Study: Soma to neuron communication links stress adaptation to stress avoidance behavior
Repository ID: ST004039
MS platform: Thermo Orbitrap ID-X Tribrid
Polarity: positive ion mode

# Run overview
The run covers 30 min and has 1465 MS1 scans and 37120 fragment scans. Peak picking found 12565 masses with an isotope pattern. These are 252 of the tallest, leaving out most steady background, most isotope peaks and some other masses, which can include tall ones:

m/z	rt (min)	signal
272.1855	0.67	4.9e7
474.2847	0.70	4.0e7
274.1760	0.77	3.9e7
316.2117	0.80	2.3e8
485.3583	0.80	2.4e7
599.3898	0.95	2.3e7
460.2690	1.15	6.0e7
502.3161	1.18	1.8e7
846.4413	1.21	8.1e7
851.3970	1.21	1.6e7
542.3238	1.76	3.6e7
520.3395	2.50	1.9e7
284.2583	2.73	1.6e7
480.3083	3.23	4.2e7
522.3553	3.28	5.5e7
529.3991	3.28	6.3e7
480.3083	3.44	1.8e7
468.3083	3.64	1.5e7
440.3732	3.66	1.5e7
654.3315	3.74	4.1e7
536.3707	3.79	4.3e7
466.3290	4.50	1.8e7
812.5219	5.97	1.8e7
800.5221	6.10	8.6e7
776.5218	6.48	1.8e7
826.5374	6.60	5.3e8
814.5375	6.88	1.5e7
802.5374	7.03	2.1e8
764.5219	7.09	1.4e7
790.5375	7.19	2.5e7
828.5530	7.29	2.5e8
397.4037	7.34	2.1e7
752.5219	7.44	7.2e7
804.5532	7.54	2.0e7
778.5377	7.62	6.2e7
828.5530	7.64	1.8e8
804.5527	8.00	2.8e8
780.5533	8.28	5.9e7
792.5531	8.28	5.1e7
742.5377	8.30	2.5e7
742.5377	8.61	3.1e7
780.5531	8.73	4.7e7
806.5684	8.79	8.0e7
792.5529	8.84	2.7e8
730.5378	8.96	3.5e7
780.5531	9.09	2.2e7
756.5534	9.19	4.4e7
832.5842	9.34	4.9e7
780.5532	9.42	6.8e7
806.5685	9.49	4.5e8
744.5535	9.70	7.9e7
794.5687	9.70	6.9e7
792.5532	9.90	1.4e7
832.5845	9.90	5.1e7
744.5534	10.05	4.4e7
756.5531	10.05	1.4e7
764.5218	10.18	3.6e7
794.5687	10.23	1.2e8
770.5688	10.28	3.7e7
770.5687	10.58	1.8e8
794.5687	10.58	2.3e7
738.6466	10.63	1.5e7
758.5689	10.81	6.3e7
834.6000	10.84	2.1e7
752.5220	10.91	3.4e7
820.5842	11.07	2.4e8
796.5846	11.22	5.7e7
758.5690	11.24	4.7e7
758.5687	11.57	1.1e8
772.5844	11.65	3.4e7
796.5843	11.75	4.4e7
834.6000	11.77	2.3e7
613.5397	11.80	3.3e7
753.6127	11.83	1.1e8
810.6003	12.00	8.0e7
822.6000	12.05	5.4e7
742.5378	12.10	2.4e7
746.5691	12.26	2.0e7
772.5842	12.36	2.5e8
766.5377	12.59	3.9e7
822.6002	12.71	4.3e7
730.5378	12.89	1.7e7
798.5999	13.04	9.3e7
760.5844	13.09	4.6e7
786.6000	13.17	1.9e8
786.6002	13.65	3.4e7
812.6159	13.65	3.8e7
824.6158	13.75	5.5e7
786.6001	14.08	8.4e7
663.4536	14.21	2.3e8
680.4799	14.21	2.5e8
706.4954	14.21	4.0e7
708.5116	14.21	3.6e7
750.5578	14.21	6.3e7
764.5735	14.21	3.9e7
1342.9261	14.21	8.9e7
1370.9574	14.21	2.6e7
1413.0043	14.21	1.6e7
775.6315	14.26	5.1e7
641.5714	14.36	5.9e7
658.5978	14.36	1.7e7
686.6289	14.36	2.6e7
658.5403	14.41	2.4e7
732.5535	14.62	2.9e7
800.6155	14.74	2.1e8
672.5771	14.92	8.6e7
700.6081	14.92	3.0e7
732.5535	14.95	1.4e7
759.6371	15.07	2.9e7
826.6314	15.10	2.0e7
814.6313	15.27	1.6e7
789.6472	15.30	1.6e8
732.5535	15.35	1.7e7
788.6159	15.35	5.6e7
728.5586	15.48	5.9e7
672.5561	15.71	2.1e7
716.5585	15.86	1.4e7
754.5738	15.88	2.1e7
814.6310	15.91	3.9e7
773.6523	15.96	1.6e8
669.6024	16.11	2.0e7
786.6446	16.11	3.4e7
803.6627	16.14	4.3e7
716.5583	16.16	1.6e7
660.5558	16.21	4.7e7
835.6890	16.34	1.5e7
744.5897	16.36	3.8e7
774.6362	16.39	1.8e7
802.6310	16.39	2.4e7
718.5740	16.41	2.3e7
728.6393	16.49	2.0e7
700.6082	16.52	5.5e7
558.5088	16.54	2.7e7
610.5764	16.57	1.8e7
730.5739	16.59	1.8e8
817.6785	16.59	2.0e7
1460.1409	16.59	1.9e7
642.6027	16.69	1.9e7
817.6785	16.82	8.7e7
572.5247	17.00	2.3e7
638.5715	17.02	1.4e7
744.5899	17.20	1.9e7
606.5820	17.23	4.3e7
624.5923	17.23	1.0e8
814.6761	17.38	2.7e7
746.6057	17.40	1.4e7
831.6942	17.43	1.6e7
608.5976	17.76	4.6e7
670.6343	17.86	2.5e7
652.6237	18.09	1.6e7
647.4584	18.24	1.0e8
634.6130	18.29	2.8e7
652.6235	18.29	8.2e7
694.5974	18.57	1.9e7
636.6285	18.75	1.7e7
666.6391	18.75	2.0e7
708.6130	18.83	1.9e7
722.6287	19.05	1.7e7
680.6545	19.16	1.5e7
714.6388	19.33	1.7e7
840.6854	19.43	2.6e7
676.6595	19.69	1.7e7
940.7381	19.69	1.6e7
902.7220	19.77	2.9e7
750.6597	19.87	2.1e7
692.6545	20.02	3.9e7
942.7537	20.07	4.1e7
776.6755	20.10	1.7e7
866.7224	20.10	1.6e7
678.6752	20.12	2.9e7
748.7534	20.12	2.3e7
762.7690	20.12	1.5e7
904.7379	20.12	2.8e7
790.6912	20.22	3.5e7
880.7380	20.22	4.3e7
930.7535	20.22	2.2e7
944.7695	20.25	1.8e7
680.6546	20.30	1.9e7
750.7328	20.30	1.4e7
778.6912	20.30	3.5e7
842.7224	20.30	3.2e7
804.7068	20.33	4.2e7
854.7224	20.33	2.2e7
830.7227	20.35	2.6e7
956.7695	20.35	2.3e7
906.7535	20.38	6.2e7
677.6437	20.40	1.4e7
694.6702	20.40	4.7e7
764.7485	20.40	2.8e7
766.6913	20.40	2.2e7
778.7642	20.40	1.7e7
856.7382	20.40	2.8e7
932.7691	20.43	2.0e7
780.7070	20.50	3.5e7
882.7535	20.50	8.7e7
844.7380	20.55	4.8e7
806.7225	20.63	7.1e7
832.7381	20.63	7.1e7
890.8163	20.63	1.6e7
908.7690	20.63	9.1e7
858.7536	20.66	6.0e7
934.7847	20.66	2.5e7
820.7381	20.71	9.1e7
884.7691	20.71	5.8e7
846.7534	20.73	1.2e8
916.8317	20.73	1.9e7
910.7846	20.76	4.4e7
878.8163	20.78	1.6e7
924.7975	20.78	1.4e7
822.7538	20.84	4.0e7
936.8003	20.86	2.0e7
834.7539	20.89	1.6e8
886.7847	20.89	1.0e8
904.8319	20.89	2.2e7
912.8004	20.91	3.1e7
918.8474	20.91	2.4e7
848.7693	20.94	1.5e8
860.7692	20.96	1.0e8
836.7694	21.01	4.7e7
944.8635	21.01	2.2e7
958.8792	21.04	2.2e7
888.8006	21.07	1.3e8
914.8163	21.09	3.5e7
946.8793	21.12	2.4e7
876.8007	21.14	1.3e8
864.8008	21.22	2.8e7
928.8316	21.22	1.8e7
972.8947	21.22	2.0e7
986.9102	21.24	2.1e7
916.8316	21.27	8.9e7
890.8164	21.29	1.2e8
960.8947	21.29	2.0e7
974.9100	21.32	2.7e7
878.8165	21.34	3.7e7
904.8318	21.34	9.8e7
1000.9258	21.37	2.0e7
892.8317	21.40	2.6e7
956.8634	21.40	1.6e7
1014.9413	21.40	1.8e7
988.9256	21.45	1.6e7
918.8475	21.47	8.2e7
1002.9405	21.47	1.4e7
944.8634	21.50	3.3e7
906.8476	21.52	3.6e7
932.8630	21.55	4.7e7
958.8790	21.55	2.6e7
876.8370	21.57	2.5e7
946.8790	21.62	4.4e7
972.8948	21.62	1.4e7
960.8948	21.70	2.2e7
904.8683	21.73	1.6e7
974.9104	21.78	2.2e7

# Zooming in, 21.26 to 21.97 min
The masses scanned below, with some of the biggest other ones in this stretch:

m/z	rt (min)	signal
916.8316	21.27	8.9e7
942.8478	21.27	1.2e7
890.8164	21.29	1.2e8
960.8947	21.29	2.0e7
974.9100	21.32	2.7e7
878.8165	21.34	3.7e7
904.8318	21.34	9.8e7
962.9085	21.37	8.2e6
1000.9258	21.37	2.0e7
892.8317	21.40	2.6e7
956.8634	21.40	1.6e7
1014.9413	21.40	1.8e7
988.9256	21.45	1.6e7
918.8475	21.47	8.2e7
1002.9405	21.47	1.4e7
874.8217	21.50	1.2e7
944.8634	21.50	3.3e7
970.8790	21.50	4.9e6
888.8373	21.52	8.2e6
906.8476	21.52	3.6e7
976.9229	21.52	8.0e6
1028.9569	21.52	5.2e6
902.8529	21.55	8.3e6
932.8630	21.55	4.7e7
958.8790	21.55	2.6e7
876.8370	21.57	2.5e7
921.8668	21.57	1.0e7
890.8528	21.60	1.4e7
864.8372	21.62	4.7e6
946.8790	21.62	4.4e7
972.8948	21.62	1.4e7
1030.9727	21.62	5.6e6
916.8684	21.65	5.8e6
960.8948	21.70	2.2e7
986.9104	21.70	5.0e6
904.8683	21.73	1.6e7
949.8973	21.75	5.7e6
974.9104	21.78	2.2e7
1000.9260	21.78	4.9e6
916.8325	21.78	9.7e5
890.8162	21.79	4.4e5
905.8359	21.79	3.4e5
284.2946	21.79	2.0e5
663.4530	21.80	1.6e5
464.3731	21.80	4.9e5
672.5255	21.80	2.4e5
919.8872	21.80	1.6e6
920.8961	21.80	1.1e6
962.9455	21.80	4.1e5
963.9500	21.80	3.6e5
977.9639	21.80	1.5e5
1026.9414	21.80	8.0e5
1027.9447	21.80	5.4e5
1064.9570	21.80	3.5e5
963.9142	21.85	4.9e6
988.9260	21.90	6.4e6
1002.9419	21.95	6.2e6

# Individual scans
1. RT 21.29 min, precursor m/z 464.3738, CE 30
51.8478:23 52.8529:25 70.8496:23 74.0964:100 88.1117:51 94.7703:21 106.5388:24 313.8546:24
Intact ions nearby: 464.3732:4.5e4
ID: Composition C28H50NO4+; not identified further. Estimated probability 0.97.
Annotated peaks: m/z 74.0964 C4H12N+; m/z 88.1117 C5H14N+

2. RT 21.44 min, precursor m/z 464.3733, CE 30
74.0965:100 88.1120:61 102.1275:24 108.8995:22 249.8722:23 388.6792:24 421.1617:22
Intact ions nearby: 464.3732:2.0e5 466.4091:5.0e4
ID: Composition C28H50NO4+; not identified further. Estimated probability 0.94.
Annotated peaks: m/z 74.0965 C4H12N+; m/z 88.1120 C5H14N+; m/z 102.1275 C6H16N+

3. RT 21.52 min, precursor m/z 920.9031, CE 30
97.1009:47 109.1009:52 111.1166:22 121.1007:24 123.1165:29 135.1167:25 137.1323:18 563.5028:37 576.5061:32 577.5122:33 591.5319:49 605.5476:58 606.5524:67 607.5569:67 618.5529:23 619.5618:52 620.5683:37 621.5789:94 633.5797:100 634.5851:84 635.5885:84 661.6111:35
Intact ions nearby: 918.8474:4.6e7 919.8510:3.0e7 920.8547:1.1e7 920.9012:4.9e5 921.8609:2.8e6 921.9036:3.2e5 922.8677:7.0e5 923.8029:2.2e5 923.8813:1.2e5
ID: By mass alone: 137.1323 C10H17+, 135.1167 C10H15+, 123.1165 C9H15+, 121.1007 C9H13+, 111.1166 C8H15+, 109.1009 C8H13+, 97.1009 C7H13+. No confident formula. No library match. The spectrum may be mixed.

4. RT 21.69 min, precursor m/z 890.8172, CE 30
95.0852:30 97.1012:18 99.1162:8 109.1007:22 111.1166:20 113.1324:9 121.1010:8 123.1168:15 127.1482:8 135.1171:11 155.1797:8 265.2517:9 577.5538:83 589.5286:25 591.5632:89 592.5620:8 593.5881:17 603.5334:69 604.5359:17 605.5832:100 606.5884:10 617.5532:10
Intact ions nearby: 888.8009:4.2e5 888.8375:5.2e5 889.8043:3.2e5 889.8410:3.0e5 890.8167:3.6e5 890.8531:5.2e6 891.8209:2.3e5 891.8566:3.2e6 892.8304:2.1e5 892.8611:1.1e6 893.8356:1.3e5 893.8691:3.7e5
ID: Composition C56H108NO6+; not identified further. The spectrum may be mixed.

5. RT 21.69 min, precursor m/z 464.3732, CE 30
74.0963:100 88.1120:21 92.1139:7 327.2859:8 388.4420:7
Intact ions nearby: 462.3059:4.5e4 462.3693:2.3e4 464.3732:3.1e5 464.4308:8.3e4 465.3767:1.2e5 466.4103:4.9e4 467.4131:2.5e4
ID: Tentative composition C28H50NO4+. Estimated probability 0.86.
Annotated peaks: m/z 74.0963 C4H12N+; m/z 88.1120 C5H14N+

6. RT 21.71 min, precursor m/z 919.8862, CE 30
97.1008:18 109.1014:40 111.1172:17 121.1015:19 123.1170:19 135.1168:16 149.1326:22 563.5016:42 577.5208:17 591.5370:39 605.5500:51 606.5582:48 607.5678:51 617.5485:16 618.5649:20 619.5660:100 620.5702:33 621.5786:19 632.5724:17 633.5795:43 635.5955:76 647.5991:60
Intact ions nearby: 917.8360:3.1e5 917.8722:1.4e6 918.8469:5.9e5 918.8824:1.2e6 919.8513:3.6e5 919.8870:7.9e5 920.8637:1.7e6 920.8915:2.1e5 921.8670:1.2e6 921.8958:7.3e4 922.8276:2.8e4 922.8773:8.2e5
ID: Tentative composition C59H116NO5+.

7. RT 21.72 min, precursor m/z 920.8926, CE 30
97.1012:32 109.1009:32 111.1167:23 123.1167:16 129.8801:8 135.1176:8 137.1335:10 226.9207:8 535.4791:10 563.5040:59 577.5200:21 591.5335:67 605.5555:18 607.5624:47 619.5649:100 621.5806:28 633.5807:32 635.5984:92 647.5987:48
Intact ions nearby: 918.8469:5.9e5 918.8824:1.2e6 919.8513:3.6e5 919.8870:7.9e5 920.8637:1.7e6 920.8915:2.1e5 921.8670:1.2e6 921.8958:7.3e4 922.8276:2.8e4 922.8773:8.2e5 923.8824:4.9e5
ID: Tentative composition C59H116NO5+. The spectrum may be mixed.

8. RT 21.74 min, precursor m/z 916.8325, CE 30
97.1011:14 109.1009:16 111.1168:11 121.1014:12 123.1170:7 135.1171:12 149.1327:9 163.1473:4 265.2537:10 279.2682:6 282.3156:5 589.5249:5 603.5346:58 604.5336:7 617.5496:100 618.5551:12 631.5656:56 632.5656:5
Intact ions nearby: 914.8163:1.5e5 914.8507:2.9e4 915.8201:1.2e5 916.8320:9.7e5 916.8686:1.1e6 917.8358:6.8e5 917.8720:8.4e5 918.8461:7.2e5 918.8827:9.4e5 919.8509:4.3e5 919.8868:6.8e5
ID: Tentative composition C58H110NO6+. The spectrum may be mixed.
Annotated peaks: m/z 97.1011 C7H13+; m/z 109.1009 C8H13+; m/z 111.1168 C8H15+; m/z 121.1014 C9H13+; m/z 123.1170 C9H15+; m/z 135.1171 C10H15+; m/z 149.1327 C11H17+; m/z 163.1473 C12H19+; m/z 279.2682 C19H35O+; m/z 282.3156 C19H40N+; m/z 603.5346 C39H71O4+; m/z 617.5496 C40H73O4+; m/z 631.5656 C41H75O4+

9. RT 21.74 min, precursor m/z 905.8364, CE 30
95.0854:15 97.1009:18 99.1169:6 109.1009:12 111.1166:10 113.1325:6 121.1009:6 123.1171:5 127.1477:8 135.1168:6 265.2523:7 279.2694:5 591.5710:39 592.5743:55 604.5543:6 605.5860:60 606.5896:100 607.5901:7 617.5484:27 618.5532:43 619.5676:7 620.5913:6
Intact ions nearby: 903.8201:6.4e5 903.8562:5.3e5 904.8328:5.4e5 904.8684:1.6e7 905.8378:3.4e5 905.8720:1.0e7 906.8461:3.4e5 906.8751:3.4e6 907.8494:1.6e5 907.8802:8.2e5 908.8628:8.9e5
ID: Tentative composition C57H110NO6+. The selected precursor is its M+1 isotope peak. The spectrum may be mixed.

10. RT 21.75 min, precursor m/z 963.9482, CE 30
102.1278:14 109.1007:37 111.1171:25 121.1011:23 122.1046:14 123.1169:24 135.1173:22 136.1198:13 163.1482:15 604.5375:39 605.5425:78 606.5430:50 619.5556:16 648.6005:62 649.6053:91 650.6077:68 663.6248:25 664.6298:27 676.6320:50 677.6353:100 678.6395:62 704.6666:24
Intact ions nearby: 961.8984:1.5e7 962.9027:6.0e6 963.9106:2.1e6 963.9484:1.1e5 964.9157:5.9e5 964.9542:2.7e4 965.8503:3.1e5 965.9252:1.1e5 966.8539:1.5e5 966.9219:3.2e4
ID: By mass alone: 163.1482 C12H19+, 123.1169 C9H15+, 121.1011 C9H13+, 109.1007 C8H13+, 102.1278 C6H16N+. No confident formula. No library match. The spectrum may be mixed.

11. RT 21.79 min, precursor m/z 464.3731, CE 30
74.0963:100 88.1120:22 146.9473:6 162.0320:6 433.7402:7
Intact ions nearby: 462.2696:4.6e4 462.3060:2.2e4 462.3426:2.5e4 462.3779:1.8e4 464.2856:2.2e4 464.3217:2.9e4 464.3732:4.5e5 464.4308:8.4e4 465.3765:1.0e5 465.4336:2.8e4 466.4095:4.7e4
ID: Composition C28H50NO4+; not identified further. Estimated probability 0.93.
Annotated peaks: m/z 74.0963 C4H12N+; m/z 88.1120 C5H14N+

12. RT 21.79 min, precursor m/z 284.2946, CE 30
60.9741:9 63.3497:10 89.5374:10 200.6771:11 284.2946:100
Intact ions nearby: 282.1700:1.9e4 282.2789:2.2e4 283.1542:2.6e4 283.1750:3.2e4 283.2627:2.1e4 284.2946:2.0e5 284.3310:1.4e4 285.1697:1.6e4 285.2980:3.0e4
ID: Tentative composition C18H38NO+. Possibly formed in the source.

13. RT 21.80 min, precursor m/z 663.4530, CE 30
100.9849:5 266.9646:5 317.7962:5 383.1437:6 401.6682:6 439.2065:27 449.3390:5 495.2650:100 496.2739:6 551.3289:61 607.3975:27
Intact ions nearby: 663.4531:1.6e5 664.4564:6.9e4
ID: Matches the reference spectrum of Tris(2,4-di-tert-butylphenyl)phosphate. Formula C42H63O4P, ion [M+H]+, structure CC(C)(C)c1ccc(OP(=O)(Oc2ccc(C(C)(C)C)cc2C(C)(C)C)Oc2ccc(C(C)(C)C)cc2C(C)(C)C)c(C(C)(C)C)c1.
Annotated peaks: m/z 495.2650 C30H40O4P+

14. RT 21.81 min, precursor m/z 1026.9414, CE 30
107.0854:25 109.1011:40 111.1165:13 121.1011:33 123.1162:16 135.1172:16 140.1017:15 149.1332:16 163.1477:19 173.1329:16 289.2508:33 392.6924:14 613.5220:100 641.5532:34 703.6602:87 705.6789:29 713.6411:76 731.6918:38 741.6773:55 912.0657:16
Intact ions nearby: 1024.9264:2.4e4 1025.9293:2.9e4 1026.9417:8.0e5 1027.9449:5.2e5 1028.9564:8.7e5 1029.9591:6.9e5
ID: Composition C66H124NO6+; not identified further.

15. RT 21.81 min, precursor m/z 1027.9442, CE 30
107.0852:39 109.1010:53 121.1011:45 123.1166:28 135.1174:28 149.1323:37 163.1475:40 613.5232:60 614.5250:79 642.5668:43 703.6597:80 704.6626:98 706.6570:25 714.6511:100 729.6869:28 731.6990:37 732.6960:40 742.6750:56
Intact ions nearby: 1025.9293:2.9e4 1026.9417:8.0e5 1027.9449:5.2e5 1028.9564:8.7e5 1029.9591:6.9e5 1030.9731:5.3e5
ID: Composition C66H124NO6+; not identified further. The selected precursor is its M+1 isotope peak. Estimated probability 0.98.

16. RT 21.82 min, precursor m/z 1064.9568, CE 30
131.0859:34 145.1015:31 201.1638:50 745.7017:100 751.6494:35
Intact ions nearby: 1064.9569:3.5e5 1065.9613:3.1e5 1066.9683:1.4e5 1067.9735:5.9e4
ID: Tentative composition C69H126NO6+.

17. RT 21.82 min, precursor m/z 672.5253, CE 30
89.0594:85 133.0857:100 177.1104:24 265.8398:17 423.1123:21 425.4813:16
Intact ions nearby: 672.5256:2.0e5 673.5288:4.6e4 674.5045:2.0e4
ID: Likely formula C34H70O11 ([M+NH4]+, ion C34H74NO11+). Estimated probability 0.88.
Annotated peaks: m/z 89.0594 C4H9O2+; m/z 133.0857 C6H13O3+
Possible structures for C34H70O11 [M+NH4]+ (probability): CCCCCCCCCCCCCCOCCOCCOCCOCCOCCOCCOCCOCCOCCOCCO: 0.28; CCCCCCCCCCCCC(C)OCCOCCOCCOCCOCCOCCOCCOCCOCCOCCO (in silico): 0.05; other: 0.67

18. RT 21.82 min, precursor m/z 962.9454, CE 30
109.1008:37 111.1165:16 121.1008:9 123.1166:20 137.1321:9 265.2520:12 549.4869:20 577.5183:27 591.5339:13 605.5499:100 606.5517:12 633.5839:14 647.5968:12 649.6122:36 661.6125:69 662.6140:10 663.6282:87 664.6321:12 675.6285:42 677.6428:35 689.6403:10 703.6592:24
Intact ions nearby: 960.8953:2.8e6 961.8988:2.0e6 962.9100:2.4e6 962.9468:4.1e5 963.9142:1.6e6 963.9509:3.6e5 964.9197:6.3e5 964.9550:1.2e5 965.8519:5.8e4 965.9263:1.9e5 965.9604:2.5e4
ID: By mass alone: 137.1321 C10H17+, 123.1166 C9H15+, 121.1008 C9H13+, 111.1165 C8H15+, 109.1008 C8H13+. No confident formula. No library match. The spectrum may be mixed.

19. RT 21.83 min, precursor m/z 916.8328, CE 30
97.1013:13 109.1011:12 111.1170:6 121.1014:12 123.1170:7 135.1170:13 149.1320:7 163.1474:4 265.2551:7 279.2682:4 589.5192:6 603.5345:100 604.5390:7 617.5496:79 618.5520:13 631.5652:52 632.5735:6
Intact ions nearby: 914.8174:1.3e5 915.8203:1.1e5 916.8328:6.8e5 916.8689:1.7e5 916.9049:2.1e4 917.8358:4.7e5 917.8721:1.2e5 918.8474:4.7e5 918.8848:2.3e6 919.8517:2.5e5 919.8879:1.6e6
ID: Lipid: TG 55:3 (C58H106O6, [M+NH4]+).
Annotated peaks: m/z 97.1013 C7H13+; m/z 109.1011 C8H13+; m/z 111.1170 C8H15+; m/z 121.1014 C9H13+; m/z 123.1170 C9H15+; m/z 135.1170 C10H15+; m/z 149.1320 C11H17+; m/z 163.1474 C12H19+; m/z 279.2682 C19H35O+; m/z 589.5192 C38H69O4+; m/z 603.5345 C39H71O4+; m/z 617.5496 C40H73O4+; m/z 631.5652 C41H75O4+

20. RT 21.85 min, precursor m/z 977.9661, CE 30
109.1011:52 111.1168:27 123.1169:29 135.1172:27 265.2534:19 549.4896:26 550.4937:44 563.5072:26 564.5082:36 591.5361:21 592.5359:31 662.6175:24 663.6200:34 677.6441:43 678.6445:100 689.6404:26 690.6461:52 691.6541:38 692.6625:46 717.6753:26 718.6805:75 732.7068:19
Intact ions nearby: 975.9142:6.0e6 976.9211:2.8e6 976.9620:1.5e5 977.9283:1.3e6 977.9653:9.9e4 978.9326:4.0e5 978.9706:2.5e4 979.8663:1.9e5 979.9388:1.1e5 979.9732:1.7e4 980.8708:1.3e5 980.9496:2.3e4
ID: By mass alone: 123.1169 C9H15+, 111.1168 C8H15+, 109.1011 C8H13+. No confident formula. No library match. The spectrum may be mixed.

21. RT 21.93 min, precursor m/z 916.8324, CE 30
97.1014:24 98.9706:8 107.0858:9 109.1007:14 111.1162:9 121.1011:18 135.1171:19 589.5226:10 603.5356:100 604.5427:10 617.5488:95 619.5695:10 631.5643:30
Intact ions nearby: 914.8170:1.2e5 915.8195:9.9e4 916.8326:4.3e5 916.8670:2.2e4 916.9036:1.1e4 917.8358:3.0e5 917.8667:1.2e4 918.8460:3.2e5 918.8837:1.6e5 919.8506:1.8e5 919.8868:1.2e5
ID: Level 3: TG 55:3 | C58H106O6 | [M+NH4]+.
Annotated peaks: m/z 97.1014 C7H13+; m/z 107.0858 C8H11+; m/z 109.1007 C8H13+; m/z 111.1162 C8H15+; m/z 121.1011 C9H13+; m/z 135.1171 C10H15+; m/z 617.5488 C40H73O4+; m/z 631.5643 C41H75O4+

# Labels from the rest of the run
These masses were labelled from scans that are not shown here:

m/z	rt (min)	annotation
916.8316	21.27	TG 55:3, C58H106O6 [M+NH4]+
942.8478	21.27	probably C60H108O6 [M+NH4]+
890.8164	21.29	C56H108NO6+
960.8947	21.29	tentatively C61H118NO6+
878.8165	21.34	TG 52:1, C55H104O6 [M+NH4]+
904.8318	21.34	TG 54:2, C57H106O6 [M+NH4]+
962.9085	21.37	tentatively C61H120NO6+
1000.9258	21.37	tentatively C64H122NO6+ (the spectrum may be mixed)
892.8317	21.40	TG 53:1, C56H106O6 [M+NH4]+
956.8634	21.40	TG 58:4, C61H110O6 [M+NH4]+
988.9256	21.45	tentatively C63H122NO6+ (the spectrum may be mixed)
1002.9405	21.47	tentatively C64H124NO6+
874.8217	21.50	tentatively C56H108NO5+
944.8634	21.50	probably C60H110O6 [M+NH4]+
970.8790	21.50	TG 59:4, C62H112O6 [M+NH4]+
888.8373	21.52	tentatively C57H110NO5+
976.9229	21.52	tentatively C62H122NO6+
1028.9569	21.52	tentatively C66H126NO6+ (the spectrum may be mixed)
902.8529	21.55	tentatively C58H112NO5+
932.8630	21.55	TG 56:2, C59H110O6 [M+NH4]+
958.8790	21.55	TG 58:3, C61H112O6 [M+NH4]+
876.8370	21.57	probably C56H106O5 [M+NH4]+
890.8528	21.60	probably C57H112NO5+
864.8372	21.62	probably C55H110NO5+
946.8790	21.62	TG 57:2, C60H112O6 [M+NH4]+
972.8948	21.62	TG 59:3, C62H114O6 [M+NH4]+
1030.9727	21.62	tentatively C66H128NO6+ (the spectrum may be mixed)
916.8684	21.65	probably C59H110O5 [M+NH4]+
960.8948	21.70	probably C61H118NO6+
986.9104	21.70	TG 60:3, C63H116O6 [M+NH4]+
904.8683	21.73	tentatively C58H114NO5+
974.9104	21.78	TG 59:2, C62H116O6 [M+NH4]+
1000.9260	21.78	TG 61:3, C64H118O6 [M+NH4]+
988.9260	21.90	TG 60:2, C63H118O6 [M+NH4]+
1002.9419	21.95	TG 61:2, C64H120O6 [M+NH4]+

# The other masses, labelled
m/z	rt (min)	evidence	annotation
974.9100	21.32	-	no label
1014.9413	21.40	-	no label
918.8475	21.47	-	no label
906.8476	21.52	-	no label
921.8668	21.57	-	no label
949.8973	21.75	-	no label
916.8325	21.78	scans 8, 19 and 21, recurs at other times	TG 55:3, C58H106O6 [M+NH4]+ (perhaps background, or a peak's tail)
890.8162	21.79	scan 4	probably C56H108NO6+ (the spectrum may be mixed)
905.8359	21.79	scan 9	perhaps an isotope peak of C57H110NO6+
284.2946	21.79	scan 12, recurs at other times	tentatively C18H38NO+ (perhaps background, or a peak's tail)
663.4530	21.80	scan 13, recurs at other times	putatively Tris(2,4-di-tert-butylphenyl)phosphate, C42H63O4P [M+H]+, usually a lab contaminant (perhaps background, or a peak's tail)
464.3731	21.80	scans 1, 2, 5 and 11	C28H50NO4+
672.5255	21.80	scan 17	probably C34H70O11 [M+NH4]+
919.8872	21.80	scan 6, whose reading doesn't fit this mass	no label
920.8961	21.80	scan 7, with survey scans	probably an isotope peak of 919.8872
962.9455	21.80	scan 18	no label
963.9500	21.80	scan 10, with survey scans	probably an isotope peak of 962.9455
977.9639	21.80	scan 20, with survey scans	probably an isotope peak of 974.9459
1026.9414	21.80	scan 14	probably C66H124NO6+
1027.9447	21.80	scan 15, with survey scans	probably an isotope peak of 1026.9414
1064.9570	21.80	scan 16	tentatively C69H126NO6+
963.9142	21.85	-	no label